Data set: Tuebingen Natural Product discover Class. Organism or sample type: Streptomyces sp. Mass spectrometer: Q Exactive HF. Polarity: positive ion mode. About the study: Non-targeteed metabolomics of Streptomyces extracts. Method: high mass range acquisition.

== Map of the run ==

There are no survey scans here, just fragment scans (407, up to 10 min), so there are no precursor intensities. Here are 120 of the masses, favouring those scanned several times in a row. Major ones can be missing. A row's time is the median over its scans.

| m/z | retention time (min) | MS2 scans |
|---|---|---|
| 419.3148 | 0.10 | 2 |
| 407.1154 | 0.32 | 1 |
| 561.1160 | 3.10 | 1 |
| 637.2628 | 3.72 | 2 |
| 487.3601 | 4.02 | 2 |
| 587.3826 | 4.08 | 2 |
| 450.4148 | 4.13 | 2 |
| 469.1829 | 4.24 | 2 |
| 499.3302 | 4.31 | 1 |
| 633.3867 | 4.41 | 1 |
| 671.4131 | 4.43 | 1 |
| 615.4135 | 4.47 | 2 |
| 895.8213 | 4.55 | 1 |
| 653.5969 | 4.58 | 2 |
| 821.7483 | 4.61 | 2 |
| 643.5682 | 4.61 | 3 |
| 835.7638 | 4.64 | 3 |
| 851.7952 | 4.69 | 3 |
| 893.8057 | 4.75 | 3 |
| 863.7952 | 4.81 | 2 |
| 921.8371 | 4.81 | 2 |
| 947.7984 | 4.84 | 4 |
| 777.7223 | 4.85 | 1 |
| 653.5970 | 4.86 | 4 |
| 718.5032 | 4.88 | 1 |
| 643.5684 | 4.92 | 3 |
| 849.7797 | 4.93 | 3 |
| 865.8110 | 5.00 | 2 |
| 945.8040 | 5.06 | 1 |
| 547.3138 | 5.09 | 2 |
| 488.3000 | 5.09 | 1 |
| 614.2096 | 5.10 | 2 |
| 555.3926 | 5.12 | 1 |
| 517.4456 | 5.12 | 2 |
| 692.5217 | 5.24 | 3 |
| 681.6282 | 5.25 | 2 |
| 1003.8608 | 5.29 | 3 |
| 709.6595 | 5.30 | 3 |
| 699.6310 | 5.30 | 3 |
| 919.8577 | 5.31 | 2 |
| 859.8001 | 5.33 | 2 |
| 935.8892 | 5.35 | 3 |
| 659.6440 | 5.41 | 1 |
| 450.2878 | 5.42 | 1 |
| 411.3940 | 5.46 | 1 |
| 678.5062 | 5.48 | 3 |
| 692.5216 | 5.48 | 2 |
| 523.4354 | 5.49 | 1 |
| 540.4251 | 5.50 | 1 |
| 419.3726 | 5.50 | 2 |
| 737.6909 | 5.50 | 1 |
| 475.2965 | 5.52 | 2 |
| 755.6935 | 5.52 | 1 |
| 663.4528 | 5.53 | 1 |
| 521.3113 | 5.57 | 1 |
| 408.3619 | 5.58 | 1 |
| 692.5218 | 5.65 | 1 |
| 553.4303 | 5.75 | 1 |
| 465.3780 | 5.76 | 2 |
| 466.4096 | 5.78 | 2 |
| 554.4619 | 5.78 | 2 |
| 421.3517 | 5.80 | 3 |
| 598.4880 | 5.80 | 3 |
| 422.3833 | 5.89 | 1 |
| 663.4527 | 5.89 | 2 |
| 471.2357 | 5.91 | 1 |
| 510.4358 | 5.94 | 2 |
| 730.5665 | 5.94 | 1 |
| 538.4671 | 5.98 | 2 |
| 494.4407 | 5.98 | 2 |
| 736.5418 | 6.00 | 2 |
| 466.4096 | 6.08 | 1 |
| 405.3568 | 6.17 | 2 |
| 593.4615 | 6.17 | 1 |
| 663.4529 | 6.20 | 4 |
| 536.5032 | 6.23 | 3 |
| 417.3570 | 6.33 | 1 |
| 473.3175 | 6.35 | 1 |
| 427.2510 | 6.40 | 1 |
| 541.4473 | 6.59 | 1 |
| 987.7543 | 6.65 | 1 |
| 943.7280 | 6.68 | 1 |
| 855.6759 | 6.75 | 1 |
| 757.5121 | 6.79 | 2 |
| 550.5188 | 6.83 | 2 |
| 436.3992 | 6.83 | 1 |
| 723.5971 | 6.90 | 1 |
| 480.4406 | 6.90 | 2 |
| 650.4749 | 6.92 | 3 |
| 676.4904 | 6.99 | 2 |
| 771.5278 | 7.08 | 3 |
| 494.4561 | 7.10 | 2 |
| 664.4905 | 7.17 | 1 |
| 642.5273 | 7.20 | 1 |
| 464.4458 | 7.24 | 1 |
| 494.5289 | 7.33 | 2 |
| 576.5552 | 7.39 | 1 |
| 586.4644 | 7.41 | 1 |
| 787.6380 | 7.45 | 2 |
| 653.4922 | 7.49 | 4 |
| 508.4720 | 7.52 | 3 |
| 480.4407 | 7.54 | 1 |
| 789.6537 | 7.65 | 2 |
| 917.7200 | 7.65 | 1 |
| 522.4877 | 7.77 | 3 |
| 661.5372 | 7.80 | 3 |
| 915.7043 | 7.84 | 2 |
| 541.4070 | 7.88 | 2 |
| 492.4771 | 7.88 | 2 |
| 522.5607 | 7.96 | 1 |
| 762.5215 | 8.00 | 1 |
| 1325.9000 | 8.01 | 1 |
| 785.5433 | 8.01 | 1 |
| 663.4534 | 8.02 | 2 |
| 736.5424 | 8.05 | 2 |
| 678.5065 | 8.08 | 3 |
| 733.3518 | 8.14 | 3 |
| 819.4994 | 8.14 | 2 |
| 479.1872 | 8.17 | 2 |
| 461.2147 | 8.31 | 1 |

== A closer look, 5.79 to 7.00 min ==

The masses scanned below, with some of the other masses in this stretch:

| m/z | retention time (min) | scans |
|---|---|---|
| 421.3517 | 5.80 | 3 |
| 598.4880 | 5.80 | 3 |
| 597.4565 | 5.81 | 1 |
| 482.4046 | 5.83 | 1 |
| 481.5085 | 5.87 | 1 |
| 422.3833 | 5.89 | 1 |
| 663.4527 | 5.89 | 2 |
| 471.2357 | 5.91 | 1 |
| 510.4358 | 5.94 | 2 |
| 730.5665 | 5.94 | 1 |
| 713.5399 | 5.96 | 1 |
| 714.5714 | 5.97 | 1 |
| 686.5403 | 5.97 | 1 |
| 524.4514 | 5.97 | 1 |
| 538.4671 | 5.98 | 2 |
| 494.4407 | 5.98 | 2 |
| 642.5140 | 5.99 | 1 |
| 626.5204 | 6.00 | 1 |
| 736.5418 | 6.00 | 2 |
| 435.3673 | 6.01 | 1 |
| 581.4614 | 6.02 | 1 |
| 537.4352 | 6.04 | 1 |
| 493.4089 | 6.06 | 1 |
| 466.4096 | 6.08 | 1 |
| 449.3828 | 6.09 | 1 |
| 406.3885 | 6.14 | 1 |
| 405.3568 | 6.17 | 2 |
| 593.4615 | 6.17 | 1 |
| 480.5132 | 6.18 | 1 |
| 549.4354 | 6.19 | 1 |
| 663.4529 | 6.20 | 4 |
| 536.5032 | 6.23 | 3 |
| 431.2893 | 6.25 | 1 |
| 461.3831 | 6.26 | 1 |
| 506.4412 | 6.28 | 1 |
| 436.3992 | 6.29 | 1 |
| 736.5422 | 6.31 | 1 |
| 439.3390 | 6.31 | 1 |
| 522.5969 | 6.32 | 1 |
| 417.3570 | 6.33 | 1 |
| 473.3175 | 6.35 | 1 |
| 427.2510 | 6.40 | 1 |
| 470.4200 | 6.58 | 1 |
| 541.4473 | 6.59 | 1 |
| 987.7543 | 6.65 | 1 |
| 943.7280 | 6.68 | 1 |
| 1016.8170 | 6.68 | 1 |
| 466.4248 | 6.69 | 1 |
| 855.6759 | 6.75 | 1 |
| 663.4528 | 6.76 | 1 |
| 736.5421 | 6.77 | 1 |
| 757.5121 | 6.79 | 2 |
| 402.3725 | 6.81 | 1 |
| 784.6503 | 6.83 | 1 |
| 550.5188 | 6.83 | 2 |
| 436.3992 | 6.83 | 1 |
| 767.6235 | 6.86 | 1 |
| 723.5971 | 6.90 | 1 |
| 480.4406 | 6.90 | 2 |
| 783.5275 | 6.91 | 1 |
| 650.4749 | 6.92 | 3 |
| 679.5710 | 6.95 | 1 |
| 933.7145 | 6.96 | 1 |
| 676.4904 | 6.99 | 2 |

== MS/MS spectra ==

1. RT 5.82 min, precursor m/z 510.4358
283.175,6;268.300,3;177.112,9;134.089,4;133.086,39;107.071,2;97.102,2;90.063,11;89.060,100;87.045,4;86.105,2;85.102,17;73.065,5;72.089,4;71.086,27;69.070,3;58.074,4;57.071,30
[M+NH4]+ of C27H56O7; a weak lead is CCCCCCCCCCCCCCCOCCOCCOCCOCCOCCOCCO or something close to it. Confidence 0.64.
Peaks:
  57.071 C4H9+
  71.086 C5H11+
  73.065 C4H9O+
  85.102 C6H13+
  283.175 C12H27O7+

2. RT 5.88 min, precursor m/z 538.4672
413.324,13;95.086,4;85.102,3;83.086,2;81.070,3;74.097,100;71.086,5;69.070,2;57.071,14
Best ion formula, uncertain: C29H64NO7+. A better scan would help confirm this. Confidence 0.89.
Peaks:
  57.071 C4H9+
  71.086 C5H11+
  95.086 C7H11+

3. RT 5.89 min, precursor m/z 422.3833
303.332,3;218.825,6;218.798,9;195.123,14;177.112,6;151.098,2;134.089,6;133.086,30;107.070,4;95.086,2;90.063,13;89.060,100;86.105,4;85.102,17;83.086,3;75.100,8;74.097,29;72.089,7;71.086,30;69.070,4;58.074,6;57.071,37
The ion is C23H52NO5+. Confidence 0.94.
Peaks:
  57.071 C4H9+
  71.086 C5H11+
  85.102 C6H13+
  107.070 C4H11O3+
  195.123 C8H19O5+

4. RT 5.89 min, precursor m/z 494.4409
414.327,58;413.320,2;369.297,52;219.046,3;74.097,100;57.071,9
Best ion formula, uncertain: C27H60NO6+. A better scan would help confirm this. Some main peaks are unassigned, so the spectrum may be mixed.

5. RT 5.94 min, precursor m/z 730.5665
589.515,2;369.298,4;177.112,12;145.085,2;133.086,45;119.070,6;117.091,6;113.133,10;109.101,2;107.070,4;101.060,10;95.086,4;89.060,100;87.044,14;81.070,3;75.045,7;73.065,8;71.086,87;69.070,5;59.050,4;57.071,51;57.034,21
[M+NH4]+ of C37H76O12; a weak lead is CCCCCCCCCCCCCCCOCCOCCOCCOCCOCCOCCOCCOCCOCCOCCOCCO or something close to it. Confidence 0.50.
Peaks:
  57.034 C3H5O+
  57.071 C4H9+
  59.050 C3H7O+
  69.070 C5H9+
  71.086 C5H11+
  73.065 C4H9O+
  75.045 C3H7O2+
  87.044 C4H7O2+
  89.060 C4H9O2+
  101.060 C5H9O2+
  113.133 C8H17+
  117.091 C6H13O2+
  119.070 C5H11O3+
  133.086 C6H13O3+
  177.112 C8H17O4+

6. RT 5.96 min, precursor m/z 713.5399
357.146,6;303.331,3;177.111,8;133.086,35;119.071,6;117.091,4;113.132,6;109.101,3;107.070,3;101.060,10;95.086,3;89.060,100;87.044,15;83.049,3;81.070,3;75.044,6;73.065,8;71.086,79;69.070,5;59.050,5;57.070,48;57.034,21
Comes out with scan 5, and together they fit one molecule, C37H76O12, as [M+NH4]+ there and [M+H]+ here. The ion is then C37H77O12+.
Peaks:
  57.034 C3H5O+
  57.070 C4H9+
  59.050 C3H7O+
  69.070 C5H9+
  71.086 C5H11+
  73.065 C4H9O+
  75.044 C3H7O2+
  87.044 C4H7O2+
  89.060 C4H9O2+
  101.060 C5H9O2+
  113.132 C8H17+
  117.091 C6H13O2+
  119.071 C5H11O3+
  133.086 C6H13O3+
  177.111 C8H17O4+

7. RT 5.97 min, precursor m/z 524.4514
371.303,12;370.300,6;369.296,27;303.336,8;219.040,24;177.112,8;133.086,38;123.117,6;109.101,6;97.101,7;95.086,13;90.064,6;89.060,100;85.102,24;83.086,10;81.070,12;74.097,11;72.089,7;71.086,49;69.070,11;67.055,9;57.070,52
C28H62NO7+; most likely C28H58O7 as [M+NH4]+. No structure assigned. Confidence 0.92.
Ranked candidates for C28H58O7 [M+NH4]+:
  CCCCCCCCCCCCCCCCOCCOCCOCCOCCOCCOCCO: 0.60
  none of these: 0.40
Peaks:
  57.070 C4H9+
  67.055 C5H7+
  69.070 C5H9+
  71.086 C5H11+
  81.070 C6H9+
  83.086 C6H11+
  85.102 C6H13+
  95.086 C7H11+
  97.101 C7H13+
  109.101 C8H13+
  123.117 C9H15+

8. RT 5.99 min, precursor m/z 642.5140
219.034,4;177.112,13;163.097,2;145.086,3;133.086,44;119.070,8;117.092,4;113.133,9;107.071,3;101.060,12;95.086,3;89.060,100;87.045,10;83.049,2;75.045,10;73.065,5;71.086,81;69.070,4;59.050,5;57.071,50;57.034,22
C33H72NO10+; most likely C33H68O10 as [M+NH4]+. No structure assigned. Confidence 0.94.
Peaks:
  57.034 C3H5O+
  57.071 C4H9+
  59.050 C3H7O+
  71.086 C5H11+
  73.065 C4H9O+
  75.045 C3H7O2+
  87.045 C4H7O2+
  89.060 C4H9O2+
  101.060 C5H9O2+
  113.133 C8H17+
  117.092 C6H13O2+
  119.070 C5H11O3+
  133.086 C6H13O3+
  177.112 C8H17O4+

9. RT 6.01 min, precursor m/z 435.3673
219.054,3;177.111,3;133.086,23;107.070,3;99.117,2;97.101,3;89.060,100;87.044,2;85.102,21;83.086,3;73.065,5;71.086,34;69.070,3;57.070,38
[M+H]+ of C24H50O6; a weak lead is CCCCCCCCCCCCCCOCCOCCOCCOCCOCCO or something close to it. Confidence 0.54.
Peaks:
  57.070 C4H9+
  71.086 C5H11+
  73.065 C4H9O+
  85.102 C6H13+

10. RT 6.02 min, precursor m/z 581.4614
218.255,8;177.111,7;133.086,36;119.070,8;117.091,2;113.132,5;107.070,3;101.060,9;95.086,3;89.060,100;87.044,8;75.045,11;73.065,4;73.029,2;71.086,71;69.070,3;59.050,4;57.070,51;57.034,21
The ion is C31H65O9+. Confidence 1.00.
Peaks:
  57.034 C3H5O+
  57.070 C4H9+
  59.050 C3H7O+
  71.086 C5H11+
  73.065 C4H9O+
  75.045 C3H7O2+
  87.044 C4H7O2+
  101.060 C5H9O2+
  113.132 C8H17+
  119.070 C5H11O3+

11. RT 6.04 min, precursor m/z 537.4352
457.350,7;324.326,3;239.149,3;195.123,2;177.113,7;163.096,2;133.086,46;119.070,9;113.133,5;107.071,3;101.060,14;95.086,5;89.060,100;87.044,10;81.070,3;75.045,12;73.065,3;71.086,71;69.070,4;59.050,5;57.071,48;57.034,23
C29H61O8+; most likely C29H60O8 as [M+H]+. No structure assigned. Confidence 0.94.
Ranked candidates for C29H60O8 [M+H]+:
  CCCCCCCCCCCCCCCOCCOCCOCCOCCOCCOCCOCCO: 0.47
  CC(C)CCCC(C)CCCC(C)CCOCCOCCOCCOCCOCCOCCOCCO: 0.04
  none of these: 0.49
Peaks:
  57.034 C3H5O+
  57.071 C4H9+
  59.050 C3H7O+
  69.070 C5H9+
  71.086 C5H11+
  75.045 C3H7O2+
  87.044 C4H7O2+
  95.086 C7H11+
  101.060 C5H9O2+
  113.133 C8H17+
  119.070 C5H11O3+

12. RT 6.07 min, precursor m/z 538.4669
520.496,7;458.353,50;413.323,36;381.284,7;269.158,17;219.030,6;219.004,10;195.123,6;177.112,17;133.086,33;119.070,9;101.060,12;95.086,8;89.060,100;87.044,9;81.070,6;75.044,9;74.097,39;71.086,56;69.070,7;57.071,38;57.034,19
The ion is C29H64NO7+. Confidence 0.94.
Peaks:
  57.034 C3H5O+
  57.071 C4H9+
  69.070 C5H9+
  71.086 C5H11+
  75.044 C3H7O2+
  81.070 C6H9+
  87.044 C4H7O2+
  95.086 C7H11+
  101.060 C5H9O2+
  119.070 C5H11O3+
  195.123 C8H19O5+

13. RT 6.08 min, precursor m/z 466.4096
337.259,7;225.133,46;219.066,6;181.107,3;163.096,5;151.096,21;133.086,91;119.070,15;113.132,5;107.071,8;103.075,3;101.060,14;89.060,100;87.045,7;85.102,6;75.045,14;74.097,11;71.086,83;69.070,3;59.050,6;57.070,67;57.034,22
C25H56NO6+; most likely C25H52O6 as [M+NH4]+. No structure assigned. Confidence 0.91.
Peaks:
  57.034 C3H5O+
  57.070 C4H9+
  59.050 C3H7O+
  71.086 C5H11+
  75.045 C3H7O2+
  85.102 C6H13+
  87.045 C4H7O2+
  101.060 C5H9O2+
  107.071 C4H11O3+
  113.132 C8H17+
  119.070 C5H11O3+
  151.096 C6H15O4+
  163.096 C7H15O4+
  225.133 C9H21O6+
  337.259 C17H37O6+

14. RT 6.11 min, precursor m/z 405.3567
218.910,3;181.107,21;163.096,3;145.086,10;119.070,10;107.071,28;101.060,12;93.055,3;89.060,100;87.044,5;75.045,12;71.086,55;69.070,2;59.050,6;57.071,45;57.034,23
C23H49O5+; most likely C23H48O5 as [M+H]+. No structure assigned. Confidence 0.99.
Peaks:
  57.034 C3H5O+
  57.071 C4H9+
  59.050 C3H7O+
  71.086 C5H11+
  75.045 C3H7O2+
  87.044 C4H7O2+
  101.060 C5H9O2+
  107.071 C4H11O3+
  119.070 C5H11O3+
  145.086 C7H13O3+
  181.107 C7H17O5+

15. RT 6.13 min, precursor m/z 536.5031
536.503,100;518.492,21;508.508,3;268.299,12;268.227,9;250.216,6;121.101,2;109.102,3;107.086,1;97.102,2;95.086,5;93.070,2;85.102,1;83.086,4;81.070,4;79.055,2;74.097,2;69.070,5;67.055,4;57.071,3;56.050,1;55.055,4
The ion is C34H66NO3+. Confidence 0.99.
Ranked candidates for C34H65NO3 [M+H]+:
  CCCCCCCCC=CCCCCCCCCNC(=O)CCCCCCCCCCCCCCC(=O)O (in silico): 0.20
  none of these: 0.80
Peaks:
  55.055 C4H7+
  56.050 C3H6N+
  57.071 C4H9+
  67.055 C5H7+
  69.070 C5H9+
  74.097 C4H12N+
  79.055 C6H7+
  81.070 C6H9+
  83.086 C6H11+
  85.102 C6H13+
  93.070 C7H9+
  95.086 C7H11+
  97.102 C7H13+
  107.086 C8H11+
  109.102 C8H13+
  121.101 C9H13+
  250.216 C16H28NO+
  268.227 C16H30NO2+
  268.299 C18H38N+
  518.492 C34H64NO2+
  536.503 C34H66NO3+ (precursor)

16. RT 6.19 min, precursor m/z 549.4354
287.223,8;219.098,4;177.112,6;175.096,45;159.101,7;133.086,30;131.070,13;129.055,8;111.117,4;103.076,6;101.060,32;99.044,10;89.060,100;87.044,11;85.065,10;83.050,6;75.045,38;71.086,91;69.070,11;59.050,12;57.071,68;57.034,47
The ion is C30H61O8+. Confidence 0.93.
Peaks:
  57.034 C3H5O+
  57.071 C4H9+
  59.050 C3H7O+
  69.070 C5H9+
  71.086 C5H11+
  75.045 C3H7O2+
  83.050 C5H7O+
  85.065 C5H9O+
  87.044 C4H7O2+
  99.044 C5H7O2+
  101.060 C5H9O2+
  103.076 C5H11O2+
  111.117 C8H15+
  129.055 C6H9O3+
  131.070 C6H11O3+
  159.101 C8H15O3+
  175.096 C8H15O4+
  287.223 C16H31O4+

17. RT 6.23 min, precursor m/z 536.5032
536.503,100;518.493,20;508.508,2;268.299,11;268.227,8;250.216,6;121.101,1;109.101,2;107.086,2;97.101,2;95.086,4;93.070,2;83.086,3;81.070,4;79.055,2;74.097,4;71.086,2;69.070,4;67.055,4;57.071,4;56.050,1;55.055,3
The ion is C34H66NO3+. Confidence 0.99.
Ranked candidates for C34H65NO3 [M+H]+:
  CCCCCCCCC=CCCCCCCCCNC(=O)CCCCCCCCCCCCCCC(=O)O (in silico): 0.20
  none of these: 0.80
Peaks:
  55.055 C4H7+
  56.050 C3H6N+
  57.071 C4H9+
  67.055 C5H7+
  69.070 C5H9+
  71.086 C5H11+
  74.097 C4H12N+
  79.055 C6H7+
  81.070 C6H9+
  83.086 C6H11+
  93.070 C7H9+
  95.086 C7H11+
  97.101 C7H13+
  107.086 C8H11+
  109.101 C8H13+
  121.101 C9H13+
  250.216 C16H28NO+
  268.227 C16H30NO2+
  518.493 C34H64NO2+
  536.503 C34H66NO3+ (precursor)

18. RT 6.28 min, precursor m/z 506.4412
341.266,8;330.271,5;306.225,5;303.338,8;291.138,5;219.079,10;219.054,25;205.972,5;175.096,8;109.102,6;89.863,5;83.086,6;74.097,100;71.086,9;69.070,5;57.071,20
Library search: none. Tentative formulas, best first: C28H60NO6+ 0.26. By mass alone: 109.102 C8H13+, 74.097 C4H12N+, 71.086 C5H11+.

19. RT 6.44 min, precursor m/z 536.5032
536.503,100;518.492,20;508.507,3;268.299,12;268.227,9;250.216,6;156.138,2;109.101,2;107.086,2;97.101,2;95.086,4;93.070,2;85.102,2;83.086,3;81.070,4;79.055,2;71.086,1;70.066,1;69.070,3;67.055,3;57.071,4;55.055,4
The ion is C34H66NO3+. Confidence 0.99.
Ranked candidates for C34H65NO3 [M+H]+:
  CCCCCCCCC=CCCCCCCCCNC(=O)CCCCCCCCCCCCCCC(=O)O (in silico): 0.20
  none of these: 0.80
Peaks:
  55.055 C4H7+
  57.071 C4H9+
  67.055 C5H7+
  69.070 C5H9+
  70.066 C4H8N+
  71.086 C5H11+
  79.055 C6H7+
  81.070 C6H9+
  83.086 C6H11+
  85.102 C6H13+
  93.070 C7H9+
  95.086 C7H11+
  97.101 C7H13+
  107.086 C8H11+
  109.101 C8H13+
  156.138 C9H18NO+
  250.216 C16H28NO+
  268.227 C16H30NO2+
  518.492 C34H64NO2+
  536.503 C34H66NO3+ (precursor)

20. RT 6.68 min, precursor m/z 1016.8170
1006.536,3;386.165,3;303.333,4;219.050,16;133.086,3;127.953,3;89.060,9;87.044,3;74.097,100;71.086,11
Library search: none. Formula: undetermined. By mass alone: 89.060 C4H9O2+, 74.097 C4H12N+.

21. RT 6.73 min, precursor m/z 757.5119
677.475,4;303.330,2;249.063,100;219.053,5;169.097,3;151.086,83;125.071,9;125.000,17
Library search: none. Tentative formulas, best first: C40H74N2O9P+ 0.29. By mass alone: 151.086 C8H11N2O+, 125.071 C6H9N2O+.

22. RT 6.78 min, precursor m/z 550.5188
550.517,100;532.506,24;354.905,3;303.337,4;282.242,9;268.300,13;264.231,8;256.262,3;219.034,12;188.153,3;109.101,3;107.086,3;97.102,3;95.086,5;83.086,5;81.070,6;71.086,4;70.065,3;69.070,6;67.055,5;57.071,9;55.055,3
Best ion formula, uncertain: C35H68NO3+. Confidence 0.81.
Peaks:
  55.055 C4H7+
  57.071 C4H9+
  67.055 C5H7+
  69.070 C5H9+
  70.065 C4H8N+
  71.086 C5H11+
  81.070 C6H9+
  83.086 C6H11+
  95.086 C7H11+
  97.102 C7H13+
  107.086 C8H11+
  109.101 C8H13+
  268.300 C18H38N+
  550.517 C35H68NO3+ (precursor)

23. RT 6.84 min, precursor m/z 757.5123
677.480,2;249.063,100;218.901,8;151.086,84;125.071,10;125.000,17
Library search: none. Tentative formulas, best first: C40H74N2O9P+ 0.19. By mass alone: 151.086 C8H11N2O+, 125.071 C6H9N2O+.

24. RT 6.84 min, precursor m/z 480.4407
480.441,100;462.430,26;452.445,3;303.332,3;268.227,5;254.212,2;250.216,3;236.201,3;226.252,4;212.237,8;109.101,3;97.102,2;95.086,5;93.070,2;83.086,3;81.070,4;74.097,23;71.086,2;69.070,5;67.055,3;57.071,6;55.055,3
The ion is C30H58NO3+. Confidence 0.93.
Peaks:
  55.055 C4H7+
  57.071 C4H9+
  67.055 C5H7+
  69.070 C5H9+
  71.086 C5H11+
  74.097 C4H12N+
  81.070 C6H9+
  83.086 C6H11+
  93.070 C7H9+
  95.086 C7H11+
  97.102 C7H13+
  109.101 C8H13+
  212.237 C14H30N+
  226.252 C15H32N+
  236.201 C15H26NO+
  254.212 C15H28NO2+
  268.227 C16H30NO2+
  462.430 C30H56NO2+
  480.441 C30H58NO3+ (precursor)

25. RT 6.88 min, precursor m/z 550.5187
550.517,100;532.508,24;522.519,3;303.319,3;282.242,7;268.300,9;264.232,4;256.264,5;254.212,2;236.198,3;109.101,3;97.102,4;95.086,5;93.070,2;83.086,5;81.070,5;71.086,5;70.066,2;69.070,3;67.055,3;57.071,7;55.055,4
Best ion formula, uncertain: C35H68NO3+. Confidence 0.81.
Peaks:
  55.055 C4H7+
  57.071 C4H9+
  67.055 C5H7+
  69.070 C5H9+
  70.066 C4H8N+
  71.086 C5H11+
  81.070 C6H9+
  83.086 C6H11+
  93.070 C7H9+
  95.086 C7H11+
  97.102 C7H13+
  109.101 C8H13+
  254.212 C15H28NO2+
  256.264 C16H34NO+
  264.232 C17H30NO+
  268.300 C18H38N+
  282.242 C17H32NO2+
  532.508 C35H66NO2+
  550.517 C35H68NO3+ (precursor)

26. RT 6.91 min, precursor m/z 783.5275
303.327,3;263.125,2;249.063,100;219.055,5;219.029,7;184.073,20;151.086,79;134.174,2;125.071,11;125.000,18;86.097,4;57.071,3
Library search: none. Formula: undetermined. By mass alone: 151.086 C8H11N2O+, 125.071 C6H9N2O+.

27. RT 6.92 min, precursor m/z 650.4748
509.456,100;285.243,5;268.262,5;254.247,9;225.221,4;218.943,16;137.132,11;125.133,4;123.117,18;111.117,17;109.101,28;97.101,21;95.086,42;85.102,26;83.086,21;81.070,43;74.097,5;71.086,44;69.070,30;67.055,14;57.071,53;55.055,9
Fragments are those of a phosphatidylethanolamine. Mass fits PE 29:0, C34H68NO8P, as [M+H]+. Only the total of carbons and double bonds is known.
Peaks:
  55.055 C4H7+
  57.071 C4H9+
  67.055 C5H7+
  69.070 C5H9+
  71.086 C5H11+
  74.097 C4H12N+
  81.070 C6H9+
  83.086 C6H11+
  85.102 C6H13+
  95.086 C7H11+
  97.101 C7H13+
  109.101 C8H13+
  111.117 C8H15+
  123.117 C9H15+
  125.133 C9H17+
  137.132 C10H17+
  285.243 C17H33O3+
  509.456 C32H61O4+

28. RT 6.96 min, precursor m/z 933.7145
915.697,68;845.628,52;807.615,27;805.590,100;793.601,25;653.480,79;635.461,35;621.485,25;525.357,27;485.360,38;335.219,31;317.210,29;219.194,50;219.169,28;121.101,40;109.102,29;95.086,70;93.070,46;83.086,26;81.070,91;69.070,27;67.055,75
Best ion formula, uncertain: C57H98NaO8+. This spectrum alone may not be enough to confirm it. Confidence 0.66.
Peaks:
  67.055 C5H7+
  69.070 C5H9+
  81.070 C6H9+
  83.086 C6H11+
  93.070 C7H9+
  95.086 C7H11+
  109.102 C8H13+
  121.101 C9H13+
  335.219 C18H32NaO4+
  485.360 C29H50NaO4+
  621.485 C39H66NaO4+
  793.601 C50H81O7+
  807.615 C51H83O7+
  845.628 C52H86NaO7+

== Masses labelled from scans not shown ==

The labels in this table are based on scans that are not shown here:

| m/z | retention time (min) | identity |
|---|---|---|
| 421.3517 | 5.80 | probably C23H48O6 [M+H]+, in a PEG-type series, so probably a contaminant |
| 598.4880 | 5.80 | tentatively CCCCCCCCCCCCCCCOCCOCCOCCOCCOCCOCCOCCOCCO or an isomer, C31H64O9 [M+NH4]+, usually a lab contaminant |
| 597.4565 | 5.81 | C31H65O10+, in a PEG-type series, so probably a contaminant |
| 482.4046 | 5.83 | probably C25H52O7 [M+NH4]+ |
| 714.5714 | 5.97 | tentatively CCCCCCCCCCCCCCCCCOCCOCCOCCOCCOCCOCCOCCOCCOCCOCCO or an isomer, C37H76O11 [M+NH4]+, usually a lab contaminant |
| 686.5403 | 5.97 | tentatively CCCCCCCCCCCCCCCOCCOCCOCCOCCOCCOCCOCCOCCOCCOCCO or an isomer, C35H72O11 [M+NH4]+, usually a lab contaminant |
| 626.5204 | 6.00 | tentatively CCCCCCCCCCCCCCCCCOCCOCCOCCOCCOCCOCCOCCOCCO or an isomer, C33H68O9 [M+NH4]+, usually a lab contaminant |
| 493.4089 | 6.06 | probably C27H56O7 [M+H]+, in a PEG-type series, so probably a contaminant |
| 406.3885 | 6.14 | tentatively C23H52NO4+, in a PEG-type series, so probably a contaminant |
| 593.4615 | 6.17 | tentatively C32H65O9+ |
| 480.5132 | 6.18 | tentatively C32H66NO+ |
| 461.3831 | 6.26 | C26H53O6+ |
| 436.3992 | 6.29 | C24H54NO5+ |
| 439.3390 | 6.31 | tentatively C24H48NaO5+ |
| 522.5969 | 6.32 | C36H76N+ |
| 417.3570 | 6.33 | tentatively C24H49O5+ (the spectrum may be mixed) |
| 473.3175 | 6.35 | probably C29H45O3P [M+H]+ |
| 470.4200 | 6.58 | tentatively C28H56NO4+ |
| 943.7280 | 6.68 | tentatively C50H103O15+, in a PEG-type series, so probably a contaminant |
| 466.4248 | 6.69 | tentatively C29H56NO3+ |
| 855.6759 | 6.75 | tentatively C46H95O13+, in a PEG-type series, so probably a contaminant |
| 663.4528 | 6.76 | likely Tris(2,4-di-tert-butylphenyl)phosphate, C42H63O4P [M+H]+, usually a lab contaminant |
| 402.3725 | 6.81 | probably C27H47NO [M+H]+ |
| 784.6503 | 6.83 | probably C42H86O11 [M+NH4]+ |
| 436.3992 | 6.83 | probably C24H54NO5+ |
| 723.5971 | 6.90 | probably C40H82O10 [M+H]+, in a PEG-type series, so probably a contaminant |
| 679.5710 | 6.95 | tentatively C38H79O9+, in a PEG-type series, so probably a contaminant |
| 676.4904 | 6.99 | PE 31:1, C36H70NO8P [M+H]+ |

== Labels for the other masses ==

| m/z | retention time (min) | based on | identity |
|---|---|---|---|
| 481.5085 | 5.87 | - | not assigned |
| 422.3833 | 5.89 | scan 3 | C23H52NO5+, in a PEG-type series, so probably a contaminant |
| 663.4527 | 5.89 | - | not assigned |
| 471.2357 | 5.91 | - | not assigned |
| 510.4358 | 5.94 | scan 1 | tentatively CCCCCCCCCCCCCCCOCCOCCOCCOCCOCCOCCO or an isomer, C27H56O7 [M+NH4]+, usually a lab contaminant |
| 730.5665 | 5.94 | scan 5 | tentatively CCCCCCCCCCCCCCCOCCOCCOCCOCCOCCOCCOCCOCCOCCOCCOCCO or an isomer, C37H76O12 [M+NH4]+, usually a lab contaminant |
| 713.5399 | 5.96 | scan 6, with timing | probably [M+H]+ of the molecule that gives 730.5665 (C37H76O12), usually a lab contaminant |
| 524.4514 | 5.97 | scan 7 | probably C28H58O7 [M+NH4]+ |
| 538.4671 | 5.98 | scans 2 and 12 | tentatively C29H64NO7+, in a PEG-type series, so probably a contaminant |
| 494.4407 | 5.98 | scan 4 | tentatively C27H60NO6+ (the spectrum may be mixed), in a PEG-type series, so probably a contaminant |
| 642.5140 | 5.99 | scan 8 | probably C33H68O10 [M+NH4]+, in a PEG-type series, so probably a contaminant |
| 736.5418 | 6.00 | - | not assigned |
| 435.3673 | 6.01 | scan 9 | tentatively CCCCCCCCCCCCCCOCCOCCOCCOCCOCCO or an isomer, C24H50O6 [M+H]+, usually a lab contaminant |
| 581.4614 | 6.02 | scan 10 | C31H65O9+, in a PEG-type series, so probably a contaminant |
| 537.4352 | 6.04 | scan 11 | probably C29H60O8 [M+H]+, in a PEG-type series, so probably a contaminant |
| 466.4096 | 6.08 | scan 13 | probably C25H52O6 [M+NH4]+, in a PEG-type series, so probably a contaminant |
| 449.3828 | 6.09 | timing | probably [M+H]+ of the molecule that gives 466.4096 (C25H52O6), in a PEG-type series, so probably a contaminant |
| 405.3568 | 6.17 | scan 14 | probably C23H48O5 [M+H]+, in a PEG-type series, so probably a contaminant |
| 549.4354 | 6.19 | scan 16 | C30H61O8+ |
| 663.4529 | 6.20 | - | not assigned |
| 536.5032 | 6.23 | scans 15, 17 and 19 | C34H66NO3+ |
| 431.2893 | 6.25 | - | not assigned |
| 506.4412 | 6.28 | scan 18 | not assigned |
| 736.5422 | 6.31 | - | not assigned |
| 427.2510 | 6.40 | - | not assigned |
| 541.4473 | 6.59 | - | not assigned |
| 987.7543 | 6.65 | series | probably an ethoxylated polymer, one of a series with steps of C2H4O |
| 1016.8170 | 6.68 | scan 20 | not assigned |
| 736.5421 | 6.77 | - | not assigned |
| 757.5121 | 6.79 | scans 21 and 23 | not assigned |
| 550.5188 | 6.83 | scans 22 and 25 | tentatively C35H68NO3+ |
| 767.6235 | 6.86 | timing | probably [M+H]+ of the molecule that gives 784.6503 (C42H86O11) |
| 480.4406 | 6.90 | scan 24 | C30H58NO3+ |
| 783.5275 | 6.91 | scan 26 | not assigned |
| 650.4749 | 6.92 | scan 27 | PE 29:0, C34H68NO8P [M+H]+ |
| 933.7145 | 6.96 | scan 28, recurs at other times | tentatively C57H98NaO8+ (perhaps background, or a peak's tail) |

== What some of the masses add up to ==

- At 5.94 min, 2 masses probably come from one molecule, tentatively CCCCCCCCCCCCCCCOCCOCCOCCOCCOCCOCCOCCOCCOCCOCCOCCO or an isomer (C37H76O12), usually a lab contaminant: 730.5665 [M+NH4]+ and 713.5399 [M+H]+.
- At 6.08 min, 2 masses probably come from one molecule, C25H52O6, in a PEG-type series, so probably a contaminant: 466.4096 [M+NH4]+ and 449.3828 [M+H]+.
- At 6.83 min, 2 masses probably come from one molecule, C42H86O11: 784.6503 [M+NH4]+ and 767.6235 [M+H]+.